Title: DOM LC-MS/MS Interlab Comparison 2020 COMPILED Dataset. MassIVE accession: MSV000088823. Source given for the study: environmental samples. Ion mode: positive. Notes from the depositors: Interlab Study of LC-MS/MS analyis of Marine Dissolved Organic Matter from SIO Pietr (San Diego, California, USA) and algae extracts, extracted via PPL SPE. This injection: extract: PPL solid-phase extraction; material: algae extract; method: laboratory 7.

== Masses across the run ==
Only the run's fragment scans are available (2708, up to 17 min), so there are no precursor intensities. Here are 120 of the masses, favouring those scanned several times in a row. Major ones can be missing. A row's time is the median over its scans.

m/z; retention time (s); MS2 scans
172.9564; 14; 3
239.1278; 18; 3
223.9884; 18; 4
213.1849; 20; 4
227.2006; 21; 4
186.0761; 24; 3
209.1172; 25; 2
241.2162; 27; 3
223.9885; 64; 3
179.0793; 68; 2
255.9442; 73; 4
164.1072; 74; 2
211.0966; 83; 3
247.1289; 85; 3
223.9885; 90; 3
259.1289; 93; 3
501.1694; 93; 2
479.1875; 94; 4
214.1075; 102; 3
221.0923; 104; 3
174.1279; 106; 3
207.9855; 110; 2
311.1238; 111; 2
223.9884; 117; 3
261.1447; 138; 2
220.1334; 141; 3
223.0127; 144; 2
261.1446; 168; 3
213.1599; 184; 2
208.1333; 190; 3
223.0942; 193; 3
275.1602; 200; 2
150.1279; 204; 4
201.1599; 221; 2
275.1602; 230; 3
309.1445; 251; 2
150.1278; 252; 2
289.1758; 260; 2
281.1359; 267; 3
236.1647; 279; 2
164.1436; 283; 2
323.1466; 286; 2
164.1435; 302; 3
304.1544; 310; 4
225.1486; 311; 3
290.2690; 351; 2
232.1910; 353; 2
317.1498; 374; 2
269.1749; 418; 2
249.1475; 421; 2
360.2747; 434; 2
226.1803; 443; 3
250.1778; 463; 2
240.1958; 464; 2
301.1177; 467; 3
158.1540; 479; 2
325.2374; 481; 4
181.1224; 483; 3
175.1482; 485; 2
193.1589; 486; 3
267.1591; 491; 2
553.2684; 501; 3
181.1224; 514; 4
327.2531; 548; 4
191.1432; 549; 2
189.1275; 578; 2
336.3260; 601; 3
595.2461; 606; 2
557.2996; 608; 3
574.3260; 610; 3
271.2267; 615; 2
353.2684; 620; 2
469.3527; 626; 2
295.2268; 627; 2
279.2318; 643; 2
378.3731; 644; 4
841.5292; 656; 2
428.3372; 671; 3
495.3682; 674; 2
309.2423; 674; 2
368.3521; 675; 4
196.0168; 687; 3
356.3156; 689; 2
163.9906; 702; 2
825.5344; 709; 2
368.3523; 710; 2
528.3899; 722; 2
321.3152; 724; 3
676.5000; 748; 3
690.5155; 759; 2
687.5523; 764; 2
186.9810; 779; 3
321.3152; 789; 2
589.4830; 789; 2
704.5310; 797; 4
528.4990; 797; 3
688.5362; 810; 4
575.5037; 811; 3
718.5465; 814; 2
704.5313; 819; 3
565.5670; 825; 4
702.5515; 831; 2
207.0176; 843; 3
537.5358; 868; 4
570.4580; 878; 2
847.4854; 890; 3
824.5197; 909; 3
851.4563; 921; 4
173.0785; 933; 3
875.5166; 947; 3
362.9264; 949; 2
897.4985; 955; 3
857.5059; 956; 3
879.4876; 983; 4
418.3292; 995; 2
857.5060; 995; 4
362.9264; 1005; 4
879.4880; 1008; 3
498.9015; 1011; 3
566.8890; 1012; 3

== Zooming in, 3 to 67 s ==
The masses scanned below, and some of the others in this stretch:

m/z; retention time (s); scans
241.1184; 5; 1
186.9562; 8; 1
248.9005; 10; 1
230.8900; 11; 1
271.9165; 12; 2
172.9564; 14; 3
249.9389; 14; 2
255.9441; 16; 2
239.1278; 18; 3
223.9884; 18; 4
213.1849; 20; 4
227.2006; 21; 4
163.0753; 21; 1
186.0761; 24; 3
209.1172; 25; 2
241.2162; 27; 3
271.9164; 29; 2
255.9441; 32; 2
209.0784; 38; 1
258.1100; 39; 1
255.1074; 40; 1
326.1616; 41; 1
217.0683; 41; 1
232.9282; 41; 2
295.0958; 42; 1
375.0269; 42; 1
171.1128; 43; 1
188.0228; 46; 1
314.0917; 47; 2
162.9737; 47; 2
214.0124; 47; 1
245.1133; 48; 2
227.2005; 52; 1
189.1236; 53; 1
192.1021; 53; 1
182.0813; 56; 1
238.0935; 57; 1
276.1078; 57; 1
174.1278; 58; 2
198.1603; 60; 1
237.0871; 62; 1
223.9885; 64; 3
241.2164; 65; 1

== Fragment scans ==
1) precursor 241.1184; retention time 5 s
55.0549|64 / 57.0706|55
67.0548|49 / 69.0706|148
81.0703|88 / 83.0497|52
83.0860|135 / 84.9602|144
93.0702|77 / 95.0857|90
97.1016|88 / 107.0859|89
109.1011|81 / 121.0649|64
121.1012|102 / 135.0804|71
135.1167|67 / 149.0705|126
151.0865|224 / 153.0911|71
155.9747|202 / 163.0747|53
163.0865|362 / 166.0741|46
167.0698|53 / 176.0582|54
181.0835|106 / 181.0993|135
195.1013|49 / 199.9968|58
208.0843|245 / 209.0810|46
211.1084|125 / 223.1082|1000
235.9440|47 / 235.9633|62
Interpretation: Ion formula probably C11H17N2O4+. Estimated probability 0.65.
Peak formulas, by exact mass: 55.0549 C4H7+ | 57.0706 C4H9+ | 67.0548 C5H7+ | 69.0706 C5H9+ | 81.0703 C6H9+ | 83.0497 C5H7O+ | 83.0860 C6H11+ | 93.0702 C7H9+ | 95.0857 C7H11+ | 97.1016 C7H13+ | 107.0859 C8H11+ | 109.1011 C8H13+ | 121.0649 C8H9O+ | 121.1012 C9H13+ | 135.0804 C9H11O+ | 135.1167 C10H15+ | 149.0705 C8H9N2O+ (C3H8O3 lost) | 151.0865 C8H11N2O+ (C3H6O3 lost) | 163.0865 C9H11N2O+ (C2H6O3 lost) | 167.0698 C9H11O3+ (C2H6N2O lost) | 208.0843 C10H12N2O3+• | 211.1084 C10H15N2O3+ (CH2O lost) | 223.1082 C11H15N2O3+ (H2O lost)

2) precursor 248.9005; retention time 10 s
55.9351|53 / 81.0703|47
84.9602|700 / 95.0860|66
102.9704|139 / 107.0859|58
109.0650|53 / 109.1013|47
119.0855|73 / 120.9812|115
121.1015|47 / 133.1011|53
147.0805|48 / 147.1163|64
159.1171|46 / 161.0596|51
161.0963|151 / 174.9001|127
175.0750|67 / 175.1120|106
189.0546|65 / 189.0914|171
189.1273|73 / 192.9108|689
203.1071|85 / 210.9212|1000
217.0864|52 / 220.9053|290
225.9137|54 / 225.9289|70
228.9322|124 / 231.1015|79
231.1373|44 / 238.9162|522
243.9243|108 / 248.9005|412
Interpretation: Likely inorganic or metal-containing ion. Estimated probability 0.80.

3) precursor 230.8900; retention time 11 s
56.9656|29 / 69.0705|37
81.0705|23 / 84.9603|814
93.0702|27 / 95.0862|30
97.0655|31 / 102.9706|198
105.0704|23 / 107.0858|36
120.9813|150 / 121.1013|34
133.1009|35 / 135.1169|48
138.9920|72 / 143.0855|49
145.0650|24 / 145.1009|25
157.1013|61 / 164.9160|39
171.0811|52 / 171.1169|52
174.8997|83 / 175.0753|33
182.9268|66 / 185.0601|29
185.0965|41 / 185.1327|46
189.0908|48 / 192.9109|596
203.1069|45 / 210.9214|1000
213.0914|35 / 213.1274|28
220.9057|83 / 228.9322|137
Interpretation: Likely inorganic or metal-containing ion. Estimated probability 0.80.

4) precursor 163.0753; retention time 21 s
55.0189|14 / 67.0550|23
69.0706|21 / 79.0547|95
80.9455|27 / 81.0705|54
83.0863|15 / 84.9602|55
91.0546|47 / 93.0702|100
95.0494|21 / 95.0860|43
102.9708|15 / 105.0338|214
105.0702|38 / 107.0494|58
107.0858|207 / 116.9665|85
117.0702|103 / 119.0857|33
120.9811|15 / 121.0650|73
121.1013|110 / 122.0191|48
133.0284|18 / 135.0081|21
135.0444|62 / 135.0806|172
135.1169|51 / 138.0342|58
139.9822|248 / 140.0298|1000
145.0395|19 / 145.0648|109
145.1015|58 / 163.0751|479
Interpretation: The ion is C10H11O2+. May be an in-source fragment.

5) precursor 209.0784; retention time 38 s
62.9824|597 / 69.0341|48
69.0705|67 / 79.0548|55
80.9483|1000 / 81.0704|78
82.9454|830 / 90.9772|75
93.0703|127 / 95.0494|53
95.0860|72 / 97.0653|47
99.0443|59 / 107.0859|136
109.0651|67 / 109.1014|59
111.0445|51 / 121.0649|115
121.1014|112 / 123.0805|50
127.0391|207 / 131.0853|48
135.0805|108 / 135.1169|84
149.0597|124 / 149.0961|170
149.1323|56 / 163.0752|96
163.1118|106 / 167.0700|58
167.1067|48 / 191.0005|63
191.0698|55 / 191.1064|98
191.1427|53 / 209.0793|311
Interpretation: Fragments with one fitting formula: 127.0391 C6H7O3+, 111.0445 C6H7O2+, 109.1014 C8H13+, 109.0651 C7H9O+, 107.0859 C8H11+, 99.0443 C5H7O2+, 95.0860 C7H11+, 95.0494 C6H7O+, 93.0703 C7H9+, 81.0704 C6H9+, 79.0548 C6H7+, 69.0705 C5H9+. No confident formula. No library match.

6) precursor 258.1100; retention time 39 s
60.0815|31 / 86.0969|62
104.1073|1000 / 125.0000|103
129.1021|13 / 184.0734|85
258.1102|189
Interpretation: Level 2: Glycero-3-phosphocholine | C8H21NO6P | [M]+ | C[N+](C)(C)CCOP(=O)(O)OCC(O)CO.
Peak formulas, by exact mass: 60.0815 C3H10N+ | 86.0969 C5H12N+ | 104.1073 C5H14NO+ | 125.0000 C2H6O4P+ | 184.0734 C5H15NO4P+ (C3H6O2 lost) | 258.1102 C8H21NO6P+ precursor

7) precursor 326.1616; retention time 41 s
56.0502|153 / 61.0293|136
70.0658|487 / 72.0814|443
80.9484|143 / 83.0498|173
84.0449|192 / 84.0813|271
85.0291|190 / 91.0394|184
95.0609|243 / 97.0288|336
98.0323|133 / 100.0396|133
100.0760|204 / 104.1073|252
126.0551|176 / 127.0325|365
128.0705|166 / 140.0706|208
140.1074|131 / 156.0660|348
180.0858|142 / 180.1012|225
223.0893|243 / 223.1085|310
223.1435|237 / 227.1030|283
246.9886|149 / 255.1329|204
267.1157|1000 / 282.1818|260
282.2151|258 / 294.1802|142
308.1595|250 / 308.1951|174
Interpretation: Fragments with one fitting formula: 156.0660 C7H10NO3+, 140.1074 C8H14NO+, 140.0706 C7H10NO2+, 128.0705 C6H10NO2+, 126.0551 C6H8NO2+, 104.1073 C5H14NO+, 100.0760 C5H10NO+, 100.0396 C4H6NO2+, 97.0288 C5H5O2+, 95.0609 C5H7N2+, 91.0394 C3H7O3+, 85.0291 C4H5O2+, 84.0813 C5H10N+, 84.0449 C4H6NO+, 83.0498 C5H7O+, 72.0814 C4H10N+. No confident formula. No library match.

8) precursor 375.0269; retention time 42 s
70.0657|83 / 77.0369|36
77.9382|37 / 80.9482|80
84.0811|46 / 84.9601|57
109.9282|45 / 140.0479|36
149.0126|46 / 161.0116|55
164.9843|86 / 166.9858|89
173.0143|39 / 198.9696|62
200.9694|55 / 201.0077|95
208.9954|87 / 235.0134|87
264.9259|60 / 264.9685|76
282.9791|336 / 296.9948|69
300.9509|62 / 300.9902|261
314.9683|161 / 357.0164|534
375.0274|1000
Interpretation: Likely metal adduct ion. Estimated probability 0.81.

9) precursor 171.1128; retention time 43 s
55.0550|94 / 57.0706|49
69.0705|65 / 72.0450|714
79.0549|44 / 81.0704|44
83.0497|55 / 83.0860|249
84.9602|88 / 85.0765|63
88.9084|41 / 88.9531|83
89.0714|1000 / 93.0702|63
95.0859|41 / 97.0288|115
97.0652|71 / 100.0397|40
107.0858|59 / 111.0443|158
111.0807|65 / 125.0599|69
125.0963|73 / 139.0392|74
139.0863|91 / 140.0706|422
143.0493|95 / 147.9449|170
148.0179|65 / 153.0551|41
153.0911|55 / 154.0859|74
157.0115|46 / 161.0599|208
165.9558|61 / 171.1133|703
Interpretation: The ion is C8H15N2O2+. Estimated probability 0.98.
Peak formulas, by exact mass: 55.0550 C4H7+ | 57.0706 C4H9+ | 69.0705 C5H9+ | 72.0450 C3H6NO+ (C5H9NO lost) | 79.0549 C6H7+ (C2H8N2O2 lost) | 81.0704 C6H9+ (C2H6N2O2 lost) | 83.0497 C5H7O+ (C3H8N2O lost) | 83.0860 C6H11+ (C2H4N2O2 lost) | 85.0765 C4H9N2+ (C4H6O2 lost) | 89.0714 C3H9N2O+ (C5H6O lost) | 93.0702 C7H9+ (CH6N2O2 lost) | 95.0859 C7H11+ (CH4N2O2 lost) | 97.0288 C5H5O2+ (C3H10N2 lost) | 97.0652 C6H9O+ (C2H6N2O lost) | 100.0397 C4H6NO2+ (C4H9N lost) | 111.0443 C6H7O2+ (C2H8N2 lost) | 111.0807 C7H11O+ (CH4N2O lost) | 125.0599 C7H9O2+ (CH6N2 lost) | 139.0863 C7H11N2O+ (CH4O lost) | 140.0706 C7H10NO2+ (CH5N lost) | 154.0859 C8H12NO2+ (NH3 lost) | 171.1133 C8H15N2O2+ precursor

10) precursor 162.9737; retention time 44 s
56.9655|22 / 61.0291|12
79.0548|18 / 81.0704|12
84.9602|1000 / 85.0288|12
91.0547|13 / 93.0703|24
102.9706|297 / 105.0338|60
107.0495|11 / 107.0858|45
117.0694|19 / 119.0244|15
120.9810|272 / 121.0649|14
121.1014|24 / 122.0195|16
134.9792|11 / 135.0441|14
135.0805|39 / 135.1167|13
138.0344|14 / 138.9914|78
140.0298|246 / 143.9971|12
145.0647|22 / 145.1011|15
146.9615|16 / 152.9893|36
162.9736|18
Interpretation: Probably not a sample metabolite as such: calcium adduct ion, CaC3H7O3S+. Estimated probability 0.65.

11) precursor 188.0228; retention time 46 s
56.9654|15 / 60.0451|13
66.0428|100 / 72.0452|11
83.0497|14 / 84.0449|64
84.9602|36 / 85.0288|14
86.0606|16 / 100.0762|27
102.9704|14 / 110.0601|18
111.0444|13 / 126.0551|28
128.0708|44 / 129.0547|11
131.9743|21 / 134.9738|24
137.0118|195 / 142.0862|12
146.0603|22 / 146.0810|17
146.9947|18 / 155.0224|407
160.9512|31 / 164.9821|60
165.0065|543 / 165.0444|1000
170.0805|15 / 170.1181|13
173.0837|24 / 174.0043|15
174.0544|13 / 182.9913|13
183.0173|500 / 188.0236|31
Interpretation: Probably not a sample metabolite as such: calcium adduct ion, CaC5H10NO4+. Estimated probability 0.81.

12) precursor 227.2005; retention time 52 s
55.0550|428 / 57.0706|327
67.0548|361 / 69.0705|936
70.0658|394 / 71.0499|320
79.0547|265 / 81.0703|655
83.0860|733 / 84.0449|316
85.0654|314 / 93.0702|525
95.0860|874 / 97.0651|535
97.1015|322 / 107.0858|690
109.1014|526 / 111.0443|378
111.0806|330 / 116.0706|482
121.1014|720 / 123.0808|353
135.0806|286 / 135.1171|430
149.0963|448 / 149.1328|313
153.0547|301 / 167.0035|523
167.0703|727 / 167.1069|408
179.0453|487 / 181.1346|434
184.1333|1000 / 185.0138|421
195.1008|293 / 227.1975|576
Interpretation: Fragments with one fitting formula: 111.0806 C7H11O+, 109.1014 C8H13+, 97.1015 C7H13+, 97.0651 C6H9O+, 95.0860 C7H11+, 85.0654 C5H9O+, 83.0860 C6H11+, 81.0703 C6H9+, 69.0705 C5H9+, 67.0548 C5H7+. No confident formula. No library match.

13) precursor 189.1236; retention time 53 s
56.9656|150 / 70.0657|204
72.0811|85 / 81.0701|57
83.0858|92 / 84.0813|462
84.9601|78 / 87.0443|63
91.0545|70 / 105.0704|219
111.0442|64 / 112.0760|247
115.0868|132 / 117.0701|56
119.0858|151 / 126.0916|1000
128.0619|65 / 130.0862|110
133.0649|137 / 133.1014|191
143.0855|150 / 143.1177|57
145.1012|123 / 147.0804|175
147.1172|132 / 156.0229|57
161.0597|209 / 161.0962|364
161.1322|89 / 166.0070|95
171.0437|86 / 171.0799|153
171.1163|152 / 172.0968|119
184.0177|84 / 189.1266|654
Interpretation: Neutral losses: NH3 to 172.0968. Fragments with one fitting formula: 172.0968 C8H14NO3+, 130.0862 C6H12NO2+, 126.0916 C7H12NO+, 115.0868 C5H11N2O+, 112.0760 C6H10NO+, 87.0443 C4H7O2+, 84.0813 C5H10N+, 83.0858 C6H11+, 81.0701 C6H9+, 72.0811 C4H10N+, 70.0657 C4H8N+. No confident formula. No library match.

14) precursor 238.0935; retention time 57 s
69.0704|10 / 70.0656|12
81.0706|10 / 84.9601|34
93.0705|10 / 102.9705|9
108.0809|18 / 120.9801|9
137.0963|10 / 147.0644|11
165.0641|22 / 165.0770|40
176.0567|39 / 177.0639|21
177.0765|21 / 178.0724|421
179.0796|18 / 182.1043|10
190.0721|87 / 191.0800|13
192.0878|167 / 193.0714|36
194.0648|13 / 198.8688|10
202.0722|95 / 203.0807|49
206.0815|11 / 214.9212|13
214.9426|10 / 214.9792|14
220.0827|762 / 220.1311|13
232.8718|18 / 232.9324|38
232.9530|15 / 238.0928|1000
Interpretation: Ion C9H12N5O3+, likely [M+H]+ of C9H11N5O3; structure open. Estimated probability 0.96. Class: Pteridines and derivatives.
Peak formulas, by exact mass: 165.0770 C7H9N4O+ (C2H3NO2 lost) | 176.0567 C7H6N5O+ (C2H6O2 lost) | 178.0724 C7H8N5O+ (C2H4O2 lost) | 190.0721 C8H8N5O+ (CH4O2 lost) | 192.0878 C8H10N5O+ (CH2O2 lost) | 202.0722 C9H8N5O+ (2 H2O lost) | 220.0827 C9H10N5O2+ (H2O lost) | 238.0928 C9H12N5O3+ precursor
Possible structures for C9H11N5O3 [M+H]+ (probability): 25% Biopterin, CC(O)C(O)c1cnc2[nH]c(=N)nc(O)c2n1 | 6% 2-amino-6-(2,3-dihydroxypropyl)-3H-pteridin-4-one, Nc1nc2ncc(CC(O)CO)nc2c(=O)[nH]1 (in silico) | 69% something else

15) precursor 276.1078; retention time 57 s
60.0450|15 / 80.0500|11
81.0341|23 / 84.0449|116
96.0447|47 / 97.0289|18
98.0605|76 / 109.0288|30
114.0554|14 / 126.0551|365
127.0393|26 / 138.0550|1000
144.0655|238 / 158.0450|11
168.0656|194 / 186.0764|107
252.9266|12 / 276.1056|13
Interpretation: The ion is C11H18NO7+. Estimated probability 1.00. Class: Organooxygen compounds.
Peak formulas, by exact mass: 84.0449 C4H6NO+ | 96.0447 C5H6NO+ | 98.0605 C5H8NO+ | 126.0551 C6H8NO2+ | 138.0550 C7H8NO2+ | 144.0655 C6H10NO3+ | 168.0656 C8H10NO3+ | 186.0764 C8H12NO4+ (C3H6O3 lost) | 276.1056 C11H18NO7+ precursor

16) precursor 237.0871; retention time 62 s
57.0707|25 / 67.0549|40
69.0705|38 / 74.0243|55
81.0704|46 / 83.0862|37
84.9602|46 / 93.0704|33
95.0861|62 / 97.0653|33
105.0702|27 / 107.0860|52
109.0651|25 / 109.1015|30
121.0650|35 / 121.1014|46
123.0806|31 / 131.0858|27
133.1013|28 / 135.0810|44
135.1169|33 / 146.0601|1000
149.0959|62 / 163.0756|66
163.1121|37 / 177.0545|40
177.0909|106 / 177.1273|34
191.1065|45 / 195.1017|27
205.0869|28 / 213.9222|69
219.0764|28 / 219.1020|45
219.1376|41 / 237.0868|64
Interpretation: Ion C11H13N2O4+, likely [M+H]+ of C11H12N2O4; structure open. Estimated probability 0.77.
Peak formulas, by exact mass: 67.0549 C5H7+ | 74.0243 C2H4NO2+ | 81.0704 C6H9+ | 95.0861 C7H11+ | 107.0860 C8H11+ | 121.1014 C9H13+ | 135.0810 C9H11O+ | 146.0601 C9H8NO+ (C2H5NO3 lost) | 149.0959 C10H13O+ (CN2O3 lost) | 163.0756 C10H11O2+ (CH2N2O2 lost) | 177.0545 C10H9O3+ (CH4N2O lost) | 237.0868 C11H13N2O4+ precursor
Possible structures for C11H12N2O4 [M+H]+ (probability): 19% 2-amino-3-[(3S)-3-hydroperoxyindol-3-yl]propanoic acid, NC(CC1(OO)C=Nc2ccccc21)C(=O)O | 10% Formylkynurenine, NC(CC(=O)c1ccccc1NC=O)C(=O)O | 4% 3-(3-hydroxy-2-oxo-2,3-dihydro-1H-indol-3-yl)-alanine, NC(CC1(O)C(=O)Nc2ccccc21)C(=O)O | 67% something else

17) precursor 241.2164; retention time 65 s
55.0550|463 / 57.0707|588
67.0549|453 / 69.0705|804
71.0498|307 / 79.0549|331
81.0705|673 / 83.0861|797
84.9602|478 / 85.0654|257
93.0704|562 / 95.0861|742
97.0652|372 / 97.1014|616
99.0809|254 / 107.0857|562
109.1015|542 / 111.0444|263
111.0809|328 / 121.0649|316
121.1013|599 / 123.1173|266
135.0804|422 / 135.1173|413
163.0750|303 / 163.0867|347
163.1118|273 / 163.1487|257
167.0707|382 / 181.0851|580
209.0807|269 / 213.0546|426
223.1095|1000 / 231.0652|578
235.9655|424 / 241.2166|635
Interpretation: Ion C15H29O2+, likely [M+H]+ of C15H28O2; structure open. Estimated probability 0.85.
Peak formulas, by exact mass: 55.0550 C4H7+ | 57.0707 C4H9+ | 67.0549 C5H7+ | 69.0705 C5H9+ | 71.0498 C4H7O+ | 79.0549 C6H7+ | 81.0705 C6H9+ | 83.0861 C6H11+ | 85.0654 C5H9O+ | 93.0704 C7H9+ | 95.0861 C7H11+ | 97.0652 C6H9O+ | 97.1014 C7H13+ | 99.0809 C6H11O+ | 107.0857 C8H11+ | 109.1015 C8H13+ | 111.0809 C7H11O+ | 121.1013 C9H13+ | 123.1173 C9H15+ | 163.1487 C12H19+ | 241.2166 C15H29O2+ precursor

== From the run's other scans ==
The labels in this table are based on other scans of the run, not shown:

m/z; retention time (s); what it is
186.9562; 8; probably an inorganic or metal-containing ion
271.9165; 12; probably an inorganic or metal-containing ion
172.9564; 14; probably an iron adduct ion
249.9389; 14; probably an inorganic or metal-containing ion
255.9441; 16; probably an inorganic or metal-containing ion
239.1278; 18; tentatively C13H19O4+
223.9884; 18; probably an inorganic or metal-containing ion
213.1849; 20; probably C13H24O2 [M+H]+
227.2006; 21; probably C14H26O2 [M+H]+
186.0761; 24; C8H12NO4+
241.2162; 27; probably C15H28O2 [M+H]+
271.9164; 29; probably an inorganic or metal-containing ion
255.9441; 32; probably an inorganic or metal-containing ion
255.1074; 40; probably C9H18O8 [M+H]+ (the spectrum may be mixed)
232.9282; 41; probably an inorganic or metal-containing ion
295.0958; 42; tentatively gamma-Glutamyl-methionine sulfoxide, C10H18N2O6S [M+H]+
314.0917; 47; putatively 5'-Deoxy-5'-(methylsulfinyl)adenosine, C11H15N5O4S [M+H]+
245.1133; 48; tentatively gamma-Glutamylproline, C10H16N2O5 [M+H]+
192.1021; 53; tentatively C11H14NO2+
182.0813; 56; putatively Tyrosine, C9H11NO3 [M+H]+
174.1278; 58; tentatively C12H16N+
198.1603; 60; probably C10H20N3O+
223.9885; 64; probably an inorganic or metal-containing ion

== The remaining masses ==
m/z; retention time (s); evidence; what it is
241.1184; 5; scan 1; tentatively C11H17N2O4+
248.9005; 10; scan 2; probably an inorganic or metal-containing ion
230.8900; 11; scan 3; probably an inorganic or metal-containing ion
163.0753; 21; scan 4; probably C10H11O2+
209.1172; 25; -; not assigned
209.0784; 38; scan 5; not assigned
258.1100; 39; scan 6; putatively Glycero-3-phosphocholine, C8H21NO6P [M]+
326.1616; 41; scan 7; not assigned
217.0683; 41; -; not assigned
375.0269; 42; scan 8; probably a metal adduct ion
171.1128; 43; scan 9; C8H15N2O2+
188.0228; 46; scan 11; probably a calcium adduct ion
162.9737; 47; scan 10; probably a calcium adduct ion
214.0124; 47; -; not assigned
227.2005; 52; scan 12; not assigned
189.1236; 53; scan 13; not assigned
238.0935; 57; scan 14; probably C9H11N5O3 [M+H]+
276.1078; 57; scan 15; C11H18NO7+
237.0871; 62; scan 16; probably C11H12N2O4 [M+H]+
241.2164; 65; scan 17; probably C15H28O2 [M+H]+